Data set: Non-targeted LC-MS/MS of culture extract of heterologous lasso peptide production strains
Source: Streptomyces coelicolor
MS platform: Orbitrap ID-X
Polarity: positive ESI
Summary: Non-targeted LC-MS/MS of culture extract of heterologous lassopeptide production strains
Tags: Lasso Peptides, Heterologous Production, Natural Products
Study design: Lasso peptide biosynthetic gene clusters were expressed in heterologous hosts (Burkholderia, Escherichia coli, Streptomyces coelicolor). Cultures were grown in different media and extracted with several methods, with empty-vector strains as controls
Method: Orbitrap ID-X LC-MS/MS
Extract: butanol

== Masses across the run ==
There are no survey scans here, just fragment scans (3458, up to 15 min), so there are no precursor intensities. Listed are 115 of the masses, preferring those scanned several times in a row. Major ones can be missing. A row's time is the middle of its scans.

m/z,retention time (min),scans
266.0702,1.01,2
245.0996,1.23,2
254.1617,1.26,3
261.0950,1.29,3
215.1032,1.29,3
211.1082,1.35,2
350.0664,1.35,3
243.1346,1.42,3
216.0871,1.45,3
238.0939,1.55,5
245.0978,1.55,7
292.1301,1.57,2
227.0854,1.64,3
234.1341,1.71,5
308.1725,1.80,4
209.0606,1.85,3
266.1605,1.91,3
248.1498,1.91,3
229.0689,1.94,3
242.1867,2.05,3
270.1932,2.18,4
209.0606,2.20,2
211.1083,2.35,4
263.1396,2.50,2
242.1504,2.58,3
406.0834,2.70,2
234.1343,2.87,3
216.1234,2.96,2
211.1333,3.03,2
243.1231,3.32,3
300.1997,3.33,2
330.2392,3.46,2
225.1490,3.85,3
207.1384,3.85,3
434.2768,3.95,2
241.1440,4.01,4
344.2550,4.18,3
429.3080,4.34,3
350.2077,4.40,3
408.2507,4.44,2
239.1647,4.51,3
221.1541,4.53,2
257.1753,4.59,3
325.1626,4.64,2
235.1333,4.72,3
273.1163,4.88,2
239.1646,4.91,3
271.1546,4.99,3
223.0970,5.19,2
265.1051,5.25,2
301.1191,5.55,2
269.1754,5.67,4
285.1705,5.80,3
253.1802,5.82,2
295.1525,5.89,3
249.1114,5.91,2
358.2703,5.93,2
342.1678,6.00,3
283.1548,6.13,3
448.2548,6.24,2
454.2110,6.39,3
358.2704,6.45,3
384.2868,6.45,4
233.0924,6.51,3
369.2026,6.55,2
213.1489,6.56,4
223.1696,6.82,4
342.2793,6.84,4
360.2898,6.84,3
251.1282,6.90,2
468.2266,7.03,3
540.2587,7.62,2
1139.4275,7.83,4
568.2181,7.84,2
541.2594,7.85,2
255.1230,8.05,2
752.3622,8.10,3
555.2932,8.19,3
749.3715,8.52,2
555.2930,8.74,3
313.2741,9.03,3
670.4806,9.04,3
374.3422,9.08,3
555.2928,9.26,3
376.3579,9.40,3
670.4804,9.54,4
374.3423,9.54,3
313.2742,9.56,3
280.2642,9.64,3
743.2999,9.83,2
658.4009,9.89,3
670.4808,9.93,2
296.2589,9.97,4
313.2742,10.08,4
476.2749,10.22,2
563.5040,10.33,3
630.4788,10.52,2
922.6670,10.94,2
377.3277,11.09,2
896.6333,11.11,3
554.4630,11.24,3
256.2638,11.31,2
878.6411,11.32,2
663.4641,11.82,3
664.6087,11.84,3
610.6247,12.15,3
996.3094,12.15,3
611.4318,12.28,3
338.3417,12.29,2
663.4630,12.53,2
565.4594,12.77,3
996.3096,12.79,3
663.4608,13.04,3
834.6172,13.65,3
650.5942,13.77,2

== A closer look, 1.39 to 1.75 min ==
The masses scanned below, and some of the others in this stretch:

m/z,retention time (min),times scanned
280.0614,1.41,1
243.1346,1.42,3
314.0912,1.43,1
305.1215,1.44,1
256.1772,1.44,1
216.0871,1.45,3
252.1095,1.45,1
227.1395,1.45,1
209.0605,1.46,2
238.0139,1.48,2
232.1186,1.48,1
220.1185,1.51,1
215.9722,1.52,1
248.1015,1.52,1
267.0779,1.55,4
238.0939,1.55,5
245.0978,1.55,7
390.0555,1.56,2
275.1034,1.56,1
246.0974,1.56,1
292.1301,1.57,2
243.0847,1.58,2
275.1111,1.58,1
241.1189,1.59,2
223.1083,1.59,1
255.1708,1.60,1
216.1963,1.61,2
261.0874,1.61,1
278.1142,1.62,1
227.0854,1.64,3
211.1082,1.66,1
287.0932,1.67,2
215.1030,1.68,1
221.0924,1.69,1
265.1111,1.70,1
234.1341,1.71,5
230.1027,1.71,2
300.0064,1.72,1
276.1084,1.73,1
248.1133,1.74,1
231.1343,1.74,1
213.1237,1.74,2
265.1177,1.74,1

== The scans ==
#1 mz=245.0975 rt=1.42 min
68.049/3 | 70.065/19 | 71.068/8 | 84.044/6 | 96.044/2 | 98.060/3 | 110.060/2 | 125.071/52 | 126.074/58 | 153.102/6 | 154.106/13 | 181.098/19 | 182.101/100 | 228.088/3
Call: No annotation.

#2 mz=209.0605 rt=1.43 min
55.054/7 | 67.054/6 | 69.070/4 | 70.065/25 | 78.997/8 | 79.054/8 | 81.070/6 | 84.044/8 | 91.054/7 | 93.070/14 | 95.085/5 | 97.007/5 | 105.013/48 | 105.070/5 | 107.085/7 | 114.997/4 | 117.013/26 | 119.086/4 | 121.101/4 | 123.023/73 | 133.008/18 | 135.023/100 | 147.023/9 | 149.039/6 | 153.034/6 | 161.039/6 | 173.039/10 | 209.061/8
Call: Mass differences fit 2 H2O to 173.039. Small ions: 84.044 C4H6NO+, 70.065 C4H8N+, 67.054 C5H7+, 55.054 C4H7+.

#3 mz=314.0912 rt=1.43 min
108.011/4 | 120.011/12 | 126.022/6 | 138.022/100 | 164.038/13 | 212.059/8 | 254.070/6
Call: Tentative formulas, best first: C10H20NO8S+ 0.29.

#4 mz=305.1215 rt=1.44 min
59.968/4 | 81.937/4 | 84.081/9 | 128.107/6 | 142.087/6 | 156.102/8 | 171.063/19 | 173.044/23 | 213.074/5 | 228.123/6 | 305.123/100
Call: Small ions: 156.102 C8H14NO2+, 142.087 C7H12NO2+, 128.107 C7H14NO+, 84.081 C5H10N+.

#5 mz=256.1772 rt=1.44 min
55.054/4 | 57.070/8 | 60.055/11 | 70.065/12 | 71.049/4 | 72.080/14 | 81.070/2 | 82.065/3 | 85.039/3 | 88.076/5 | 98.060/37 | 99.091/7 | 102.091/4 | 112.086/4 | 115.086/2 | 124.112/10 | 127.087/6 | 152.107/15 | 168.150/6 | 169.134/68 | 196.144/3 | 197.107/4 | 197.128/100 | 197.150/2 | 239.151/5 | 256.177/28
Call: Likely formula C11H21N5O2 ([M+H]+, ion C11H22N5O2+). Estimated probability 0.99. Class: Carboxylic acids and derivatives.
Structure candidates for C11H21N5O2 [M+H]+, most likely first:
  CC(C)C1NC(=O)C(CCCNC(=N)N)NC1=O (in silico) (0.20)
  other (0.80)
Annotated peaks:
  57.070 = C4H9+
  70.065 = C4H8N+
  71.049 = C4H7O+
  72.080 = C4H10N+
  88.076 = C4H10NO+
  98.060 = C5H8NO+
  99.091 = C5H11N2+
  112.086 = C5H10N3+
  124.112 = C8H14N+
  127.087 = C6H11N2O+
  152.107 = C9H14NO+
  168.150 = C9H18N3+ (C2H4N2O2 lost)
  169.134 = C9H17N2O+ (C2H5N3O lost)
  197.128 = C10H17N2O2+ (CH5N3 lost)
  239.151 = C11H19N4O2+ (NH3 lost)
  256.177 = C11H22N5O2+ (precursor)

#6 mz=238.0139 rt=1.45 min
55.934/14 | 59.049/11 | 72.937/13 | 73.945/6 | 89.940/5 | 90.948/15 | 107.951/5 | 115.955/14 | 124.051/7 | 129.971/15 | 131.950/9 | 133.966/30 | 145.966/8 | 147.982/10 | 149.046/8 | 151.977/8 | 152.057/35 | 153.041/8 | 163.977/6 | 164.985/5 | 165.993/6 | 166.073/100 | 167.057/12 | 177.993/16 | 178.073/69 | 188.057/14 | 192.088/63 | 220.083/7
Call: Reads as inorganic or metal-containing ion. This scan alone may not settle the call. Estimated probability 0.78.

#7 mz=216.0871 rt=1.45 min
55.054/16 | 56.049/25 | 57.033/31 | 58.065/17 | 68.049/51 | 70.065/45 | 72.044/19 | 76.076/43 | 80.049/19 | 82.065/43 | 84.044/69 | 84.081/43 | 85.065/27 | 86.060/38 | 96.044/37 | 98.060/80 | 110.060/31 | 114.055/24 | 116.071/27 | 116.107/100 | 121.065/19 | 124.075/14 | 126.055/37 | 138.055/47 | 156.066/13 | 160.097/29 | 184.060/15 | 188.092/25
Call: The ion is C9H14NO5+. Estimated probability 1.00.
Annotated peaks:
  55.054 = C4H7+
  56.049 = C3H6N+
  57.033 = C3H5O+
  58.065 = C3H8N+
  68.049 = C4H6N+
  70.065 = C4H8N+
  72.044 = C3H6NO+
  76.076 = C3H10NO+
  80.049 = C5H6N+
  82.065 = C5H8N+
  84.044 = C4H6NO+
  84.081 = C5H10N+
  85.065 = C5H9O+
  86.060 = C4H8NO+
  96.044 = C5H6NO+
  98.060 = C5H8NO+
  110.060 = C6H8NO+
  114.055 = C5H8NO2+
  116.071 = C5H10NO2+
  116.107 = C6H14NO+ (C3O4 lost)
  121.065 = C8H9O+ (CH5NO4 lost)
  124.075 = C7H10NO+ (C2H4O4 lost)
  126.055 = C6H8NO2+ (C3H6O3 lost)
  138.055 = C7H8NO2+ (C2H6O3 lost)
  156.066 = C7H10NO3+ (C2H4O2 lost)
  160.097 = C7H14NO3+ (C2O2 lost)
  184.060 = C8H10NO4+ (CH4O lost)
  188.092 = C8H14NO4+ (CO lost)

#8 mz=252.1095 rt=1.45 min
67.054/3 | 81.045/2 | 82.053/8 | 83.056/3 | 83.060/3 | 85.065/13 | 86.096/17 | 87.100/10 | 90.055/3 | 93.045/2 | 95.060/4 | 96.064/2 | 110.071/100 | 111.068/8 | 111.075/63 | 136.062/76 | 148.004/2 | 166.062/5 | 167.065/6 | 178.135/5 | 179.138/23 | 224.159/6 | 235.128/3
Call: Likely formula C10H13N5O3 ([M+H]+, ion C10H14N5O3+). Estimated probability 0.73.
Annotated peaks:
  85.065 = C5H9O+
  110.071 = C5H8N3+
  136.062 = C5H6N5+
  166.062 = C7H8N3O2+ (C3H6N2O lost)

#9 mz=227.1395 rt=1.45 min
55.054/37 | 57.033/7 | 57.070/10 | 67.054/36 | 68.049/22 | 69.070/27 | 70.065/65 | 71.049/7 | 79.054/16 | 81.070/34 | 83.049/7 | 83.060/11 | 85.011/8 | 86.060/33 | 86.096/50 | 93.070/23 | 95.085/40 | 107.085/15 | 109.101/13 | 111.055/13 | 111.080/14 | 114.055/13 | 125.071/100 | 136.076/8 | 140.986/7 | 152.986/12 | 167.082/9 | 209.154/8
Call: Best ion formula, uncertain: C11H19N2O3+. Estimated probability 0.78.
Structure candidates for C11H18N2O3 [M+H]+, most likely first:
  Amobarbital, CCC1(CCC(C)C)C(=O)N=C(O)NC1=O (0.32)
  pentobarbital, CCCC(C)C1(CC)C(=O)NC(=O)NC1=O (0.13)
  other (0.55)
Annotated peaks:
  55.054 = C4H7+
  57.033 = C3H5O+
  57.070 = C4H9+
  67.054 = C5H7+
  68.049 = C4H6N+
  69.070 = C5H9+
  70.065 = C4H8N+
  71.049 = C4H7O+
  79.054 = C6H7+
  81.070 = C6H9+
  83.049 = C5H7O+
  83.060 = C4H7N2+
  86.060 = C4H8NO+
  86.096 = C5H12N+
  93.070 = C7H9+
  95.085 = C7H11+
  107.085 = C8H11+
  109.101 = C8H13+
  111.055 = C5H7N2O+
  111.080 = C7H11O+
  114.055 = C5H8NO2+
  125.071 = C6H9N2O+
  136.076 = C8H10NO+ (C3H9NO2 lost)
  167.082 = C8H11N2O2+ (C3H8O lost)

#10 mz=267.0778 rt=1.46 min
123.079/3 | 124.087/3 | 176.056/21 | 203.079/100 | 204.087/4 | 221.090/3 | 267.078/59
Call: Best ion formula, uncertain: C15H11N2O3+. May be an in-source fragment. Some main peaks are unassigned, so the spectrum may be mixed.

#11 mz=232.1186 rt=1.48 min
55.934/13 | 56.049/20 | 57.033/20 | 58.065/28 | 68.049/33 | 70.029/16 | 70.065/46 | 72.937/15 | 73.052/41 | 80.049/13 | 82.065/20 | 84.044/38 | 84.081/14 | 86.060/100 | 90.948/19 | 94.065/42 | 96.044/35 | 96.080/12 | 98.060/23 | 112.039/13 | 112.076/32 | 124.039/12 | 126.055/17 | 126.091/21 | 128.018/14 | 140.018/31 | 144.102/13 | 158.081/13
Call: Likely formula C10H17NO5 ([M+H]+, ion C10H18NO5+). Estimated probability 0.72.
Annotated peaks:
  56.049 = C3H6N+
  57.033 = C3H5O+
  58.065 = C3H8N+
  68.049 = C4H6N+
  70.029 = C3H4NO+
  70.065 = C4H8N+
  80.049 = C5H6N+
  82.065 = C5H8N+
  84.044 = C4H6NO+
  84.081 = C5H10N+
  86.060 = C4H8NO+
  94.065 = C6H8N+
  96.044 = C5H6NO+
  96.080 = C6H10N+
  98.060 = C5H8NO+
  112.039 = C5H6NO2+
  112.076 = C6H10NO+
  124.039 = C6H6NO2+
  126.055 = C6H8NO2+
  126.091 = C7H12NO+
  144.102 = C7H14NO2+ (C3H4O3 lost)
  158.081 = C7H12NO3+ (C3H6O2 lost)

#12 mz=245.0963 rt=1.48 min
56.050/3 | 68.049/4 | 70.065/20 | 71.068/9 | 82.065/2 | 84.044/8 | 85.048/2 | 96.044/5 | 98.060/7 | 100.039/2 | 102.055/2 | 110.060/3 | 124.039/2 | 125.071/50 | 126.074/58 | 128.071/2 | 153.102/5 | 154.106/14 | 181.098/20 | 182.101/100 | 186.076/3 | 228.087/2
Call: Best ion formula, uncertain: C10H17N2O3S+. This scan alone may not settle the call.

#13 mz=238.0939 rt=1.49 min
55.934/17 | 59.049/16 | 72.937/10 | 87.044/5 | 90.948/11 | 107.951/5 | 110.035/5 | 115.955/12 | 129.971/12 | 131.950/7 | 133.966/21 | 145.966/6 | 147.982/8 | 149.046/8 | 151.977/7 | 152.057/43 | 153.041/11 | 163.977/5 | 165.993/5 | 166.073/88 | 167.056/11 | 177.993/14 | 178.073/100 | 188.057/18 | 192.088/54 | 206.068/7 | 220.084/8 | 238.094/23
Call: Likely formula C9H11N5O3 ([M+H]+, ion C9H12N5O3+). Estimated probability 0.94.
Annotated peaks:
  59.049 = C3H7O+
  87.044 = C4H7O2+
  110.035 = C4H4N3O+
  149.046 = C6H5N4O+ (C3H7NO2 lost)
  152.057 = C5H6N5O+ (C4H6O2 lost)
  153.041 = C5H5N4O2+ (C4H7NO lost)
  166.073 = C6H8N5O+ (C3H4O2 lost)
  167.056 = C6H7N4O2+ (C3H5NO lost)
  178.073 = C7H8N5O+ (C2H4O2 lost)
  188.057 = C8H6N5O+
  192.088 = C8H10N5O+ (CH2O2 lost)
  206.068 = C8H8N5O2+ (CH4O lost)
  220.084 = C9H10N5O2+ (H2O lost)
  238.094 = C9H12N5O3+ (precursor)

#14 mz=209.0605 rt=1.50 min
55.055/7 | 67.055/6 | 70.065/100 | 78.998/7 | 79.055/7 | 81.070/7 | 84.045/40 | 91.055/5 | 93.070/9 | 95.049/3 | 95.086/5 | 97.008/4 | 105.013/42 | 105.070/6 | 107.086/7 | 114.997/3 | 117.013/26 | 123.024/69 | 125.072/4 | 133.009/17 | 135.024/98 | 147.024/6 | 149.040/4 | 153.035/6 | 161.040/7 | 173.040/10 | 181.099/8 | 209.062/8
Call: Small ions: 84.045 C4H6NO+, 70.065 C4H8N+, 67.055 C5H7+, 55.055 C4H7+.

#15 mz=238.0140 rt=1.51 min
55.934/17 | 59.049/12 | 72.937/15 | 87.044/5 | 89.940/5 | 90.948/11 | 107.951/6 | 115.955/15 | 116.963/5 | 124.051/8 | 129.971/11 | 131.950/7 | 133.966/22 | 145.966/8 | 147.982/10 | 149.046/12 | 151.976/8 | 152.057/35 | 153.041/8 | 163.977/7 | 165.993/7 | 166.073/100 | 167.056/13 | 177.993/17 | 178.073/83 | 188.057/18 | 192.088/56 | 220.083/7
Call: Reads as inorganic or metal-containing ion. This scan alone may not settle the call. Estimated probability 0.78.

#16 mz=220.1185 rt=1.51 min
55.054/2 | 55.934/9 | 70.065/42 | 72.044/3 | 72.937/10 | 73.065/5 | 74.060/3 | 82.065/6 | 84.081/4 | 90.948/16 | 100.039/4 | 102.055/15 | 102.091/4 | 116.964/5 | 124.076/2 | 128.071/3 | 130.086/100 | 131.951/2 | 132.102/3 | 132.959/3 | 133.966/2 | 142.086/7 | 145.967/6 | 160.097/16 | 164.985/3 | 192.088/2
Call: Likely formula C9H17NO5 ([M+H]+, ion C9H18NO5+). Estimated probability 0.88.
Annotated peaks:
  70.065 = C4H8N+
  73.065 = C4H9O+
  82.065 = C5H8N+
  100.039 = C4H6NO2+
  102.055 = C4H8NO2+
  102.091 = C5H12NO+
  130.086 = C6H12NO2+ (C3H6O3 lost)
  142.086 = C7H12NO2+ (C2H6O3 lost)
  160.097 = C7H14NO3+ (C2H4O2 lost)

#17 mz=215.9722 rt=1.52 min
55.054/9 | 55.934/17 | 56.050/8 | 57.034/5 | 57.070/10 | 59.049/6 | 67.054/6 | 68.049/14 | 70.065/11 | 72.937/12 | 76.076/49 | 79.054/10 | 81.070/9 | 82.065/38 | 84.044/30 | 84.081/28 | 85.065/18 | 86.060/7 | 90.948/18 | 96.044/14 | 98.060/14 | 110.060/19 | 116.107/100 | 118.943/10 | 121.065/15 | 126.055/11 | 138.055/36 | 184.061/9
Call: Not annotated.

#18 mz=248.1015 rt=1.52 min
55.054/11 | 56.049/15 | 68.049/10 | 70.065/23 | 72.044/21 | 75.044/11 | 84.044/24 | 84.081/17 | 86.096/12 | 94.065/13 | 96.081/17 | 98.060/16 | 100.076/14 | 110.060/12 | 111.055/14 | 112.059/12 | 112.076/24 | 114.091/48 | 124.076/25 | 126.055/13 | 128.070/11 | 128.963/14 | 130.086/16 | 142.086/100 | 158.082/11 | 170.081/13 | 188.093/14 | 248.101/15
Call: Best ion formula, uncertain: C10H15N3NaO3+. This ion alone may not settle the call. Estimated probability 0.79.
Annotated peaks:
  55.054 = C4H7+
  56.049 = C3H6N+
  68.049 = C4H6N+
  70.065 = C4H8N+
  72.044 = C3H6NO+
  75.044 = C3H7O2+
  84.044 = C4H6NO+
  84.081 = C5H10N+
  86.096 = C5H12N+
  94.065 = C6H8N+
  96.081 = C6H10N+
  98.060 = C5H8NO+
  100.076 = C5H10NO+
  110.060 = C6H8NO+
  111.055 = C5H7N2O+
  112.076 = C6H10NO+
  114.091 = C6H12NO+
  124.076 = C7H10NO+
  126.055 = C6H8NO2+
  128.070 = C6H10NO2+
  130.086 = C6H12NO2+
  142.086 = C7H12NO2+
  158.082 = C7H12NO3+ (C3H3N2Na lost)
  170.081 = C8H12NO3+ (C2H3N2Na lost)
  188.093 = C9H13N2NaO+•
  248.101 = C10H15N3NaO3+ (precursor)

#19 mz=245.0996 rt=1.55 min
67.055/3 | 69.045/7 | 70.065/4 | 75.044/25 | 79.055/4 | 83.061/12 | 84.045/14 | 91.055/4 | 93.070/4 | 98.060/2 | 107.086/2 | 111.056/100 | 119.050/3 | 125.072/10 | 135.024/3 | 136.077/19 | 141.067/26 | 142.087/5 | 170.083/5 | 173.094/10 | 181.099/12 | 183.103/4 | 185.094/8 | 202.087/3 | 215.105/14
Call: Small ions: 84.045 C4H6NO+, 83.061 C4H7N2+, 75.044 C3H7O2+, 69.045 C3H5N2+.

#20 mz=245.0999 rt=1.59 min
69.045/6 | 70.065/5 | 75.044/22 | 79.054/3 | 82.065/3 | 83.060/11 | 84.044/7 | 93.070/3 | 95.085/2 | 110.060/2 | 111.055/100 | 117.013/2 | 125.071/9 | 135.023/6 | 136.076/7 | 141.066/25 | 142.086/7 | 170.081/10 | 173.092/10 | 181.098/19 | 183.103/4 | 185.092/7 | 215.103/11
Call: Tentative formulas, best first: C7H13N6O4+ 0.09. Small ions: 173.092 C7H13N2O3+, 170.081 C8H12NO3+, 142.086 C7H12NO2+, 141.066 C6H9N2O2+, 136.076 C8H10NO+, 125.071 C6H9N2O+, 111.055 C5H7N2O+, 84.044 C4H6NO+, 83.060 C4H7N2+, 75.044 C3H7O2+, 70.065 C4H8N+, 69.045 C3H5N2+.

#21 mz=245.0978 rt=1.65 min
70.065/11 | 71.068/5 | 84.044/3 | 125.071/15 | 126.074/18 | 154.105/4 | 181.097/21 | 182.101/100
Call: Not annotated.

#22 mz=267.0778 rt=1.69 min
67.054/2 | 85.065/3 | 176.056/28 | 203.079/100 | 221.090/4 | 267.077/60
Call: [M+Na]+ of C10H16N2O3S; a weak lead is Cyclo(L-Pro-OMet), C[S+]([O-])CCC1NC(=O)C2CCCN2C1=O or something close to it. This ion alone may not settle the call. Estimated probability 0.51.
Annotated peaks:
  176.056 = C7H9N2NaO2+•
  203.079 = C9H12N2NaO2+ (CH4OS lost)
  267.077 = C10H16N2NaO3S+ (precursor)

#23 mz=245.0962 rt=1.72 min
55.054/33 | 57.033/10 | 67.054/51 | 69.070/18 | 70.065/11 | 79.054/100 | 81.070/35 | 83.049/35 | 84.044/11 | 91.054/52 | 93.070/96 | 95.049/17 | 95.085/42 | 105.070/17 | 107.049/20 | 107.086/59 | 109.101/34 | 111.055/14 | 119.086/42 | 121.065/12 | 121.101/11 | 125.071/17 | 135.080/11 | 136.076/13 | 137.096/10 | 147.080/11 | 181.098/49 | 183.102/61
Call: Likely formula C10H16N2O3S ([M+H]+, ion C10H17N2O3S+). This scan alone may not settle the call. Estimated probability 0.80.
Structure candidates for C10H16N2O3S [M+H]+, most likely first:
  Cyclo(L-Pro-OMet), C[S+]([O-])CCC1NC(=O)C2CCCN2C1=O (0.40)
  other (0.60)
Annotated peaks:
  55.054 = C4H7+
  57.033 = C3H5O+
  67.054 = C5H7+
  69.070 = C5H9+
  70.065 = C4H8N+
  79.054 = C6H7+
  81.070 = C6H9+
  83.049 = C5H7O+
  84.044 = C4H6NO+
  91.054 = C7H7+
  93.070 = C7H9+
  95.049 = C6H7O+
  95.085 = C7H11+
  105.070 = C8H9+
  107.049 = C7H7O+
  107.086 = C8H11+
  109.101 = C8H13+
  111.055 = C5H7N2O+
  119.086 = C9H11+
  121.065 = C8H9O+
  121.101 = C9H13+
  125.071 = C6H9N2O+
  135.080 = C9H11O+
  136.076 = C8H10NO+
  137.096 = C9H13O+
  147.080 = C10H11O+
  181.098 = C9H13N2O2+ (CH4OS lost)
  183.102 = C10H15O3+ (H2N2S lost)

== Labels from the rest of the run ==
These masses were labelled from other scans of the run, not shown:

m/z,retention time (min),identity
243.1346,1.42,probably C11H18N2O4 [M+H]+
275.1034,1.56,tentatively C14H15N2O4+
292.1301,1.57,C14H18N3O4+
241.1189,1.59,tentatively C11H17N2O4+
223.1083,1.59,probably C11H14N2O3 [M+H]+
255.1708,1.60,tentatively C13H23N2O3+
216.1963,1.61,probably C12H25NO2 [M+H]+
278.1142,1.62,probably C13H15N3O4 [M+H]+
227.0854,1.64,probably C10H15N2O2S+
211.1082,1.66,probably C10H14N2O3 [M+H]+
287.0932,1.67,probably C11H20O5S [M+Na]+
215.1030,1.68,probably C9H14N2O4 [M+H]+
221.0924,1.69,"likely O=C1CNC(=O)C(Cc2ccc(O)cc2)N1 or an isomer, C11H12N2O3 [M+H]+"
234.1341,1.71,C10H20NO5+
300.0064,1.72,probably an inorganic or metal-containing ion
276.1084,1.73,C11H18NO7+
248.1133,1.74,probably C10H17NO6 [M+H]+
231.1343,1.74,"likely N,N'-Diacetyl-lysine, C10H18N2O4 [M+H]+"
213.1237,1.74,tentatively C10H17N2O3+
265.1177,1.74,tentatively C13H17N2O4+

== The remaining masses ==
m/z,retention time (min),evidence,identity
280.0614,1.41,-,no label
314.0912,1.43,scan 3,no label
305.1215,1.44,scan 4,no label
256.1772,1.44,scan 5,probably C11H21N5O2 [M+H]+
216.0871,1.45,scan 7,C9H14NO5+
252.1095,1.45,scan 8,probably C10H13N5O3 [M+H]+
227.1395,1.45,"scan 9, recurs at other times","tentatively C11H19N2O3+ (perhaps background, or a peak's tail)"
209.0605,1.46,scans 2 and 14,no label
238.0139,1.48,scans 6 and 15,probably an inorganic or metal-containing ion
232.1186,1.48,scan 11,probably C10H17NO5 [M+H]+
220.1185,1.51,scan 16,probably C9H17NO5 [M+H]+
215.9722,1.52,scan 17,no label
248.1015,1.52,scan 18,tentatively C10H15N3NaO3+
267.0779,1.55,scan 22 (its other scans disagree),"tentatively Cyclo(L-Pro-OMet) or an isomer, C10H16N2O3S [M+Na]+"
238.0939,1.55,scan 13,probably C9H11N5O3 [M+H]+
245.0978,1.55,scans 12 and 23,probably C10H16N2O3S [M+H]+
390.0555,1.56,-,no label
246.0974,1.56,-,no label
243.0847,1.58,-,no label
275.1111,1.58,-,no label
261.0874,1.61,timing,probably [M+H-NH3]+ of the molecule that gives 278.1142 (C13H15N3O4)
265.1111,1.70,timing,probably [M+H]+ of the molecule that gives 287.0932 (C11H20O5S)
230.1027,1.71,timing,probably [M+H-H2O]+ of the molecule that gives 248.1133 (C10H17NO6)

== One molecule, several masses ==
- At 1.62 min, 2 masses probably come from one molecule, C13H15N3O4: 278.1142 [M+H]+ and 261.0874 [M+H-NH3]+.
- At 1.67 min, 2 masses probably come from one molecule, C11H20O5S: 287.0932 [M+Na]+ and 265.1111 [M+H]+.
- At 1.74 min, 2 masses probably come from one molecule, C10H17NO6: 248.1133 [M+H]+ and 230.1027 [M+H-H2O]+.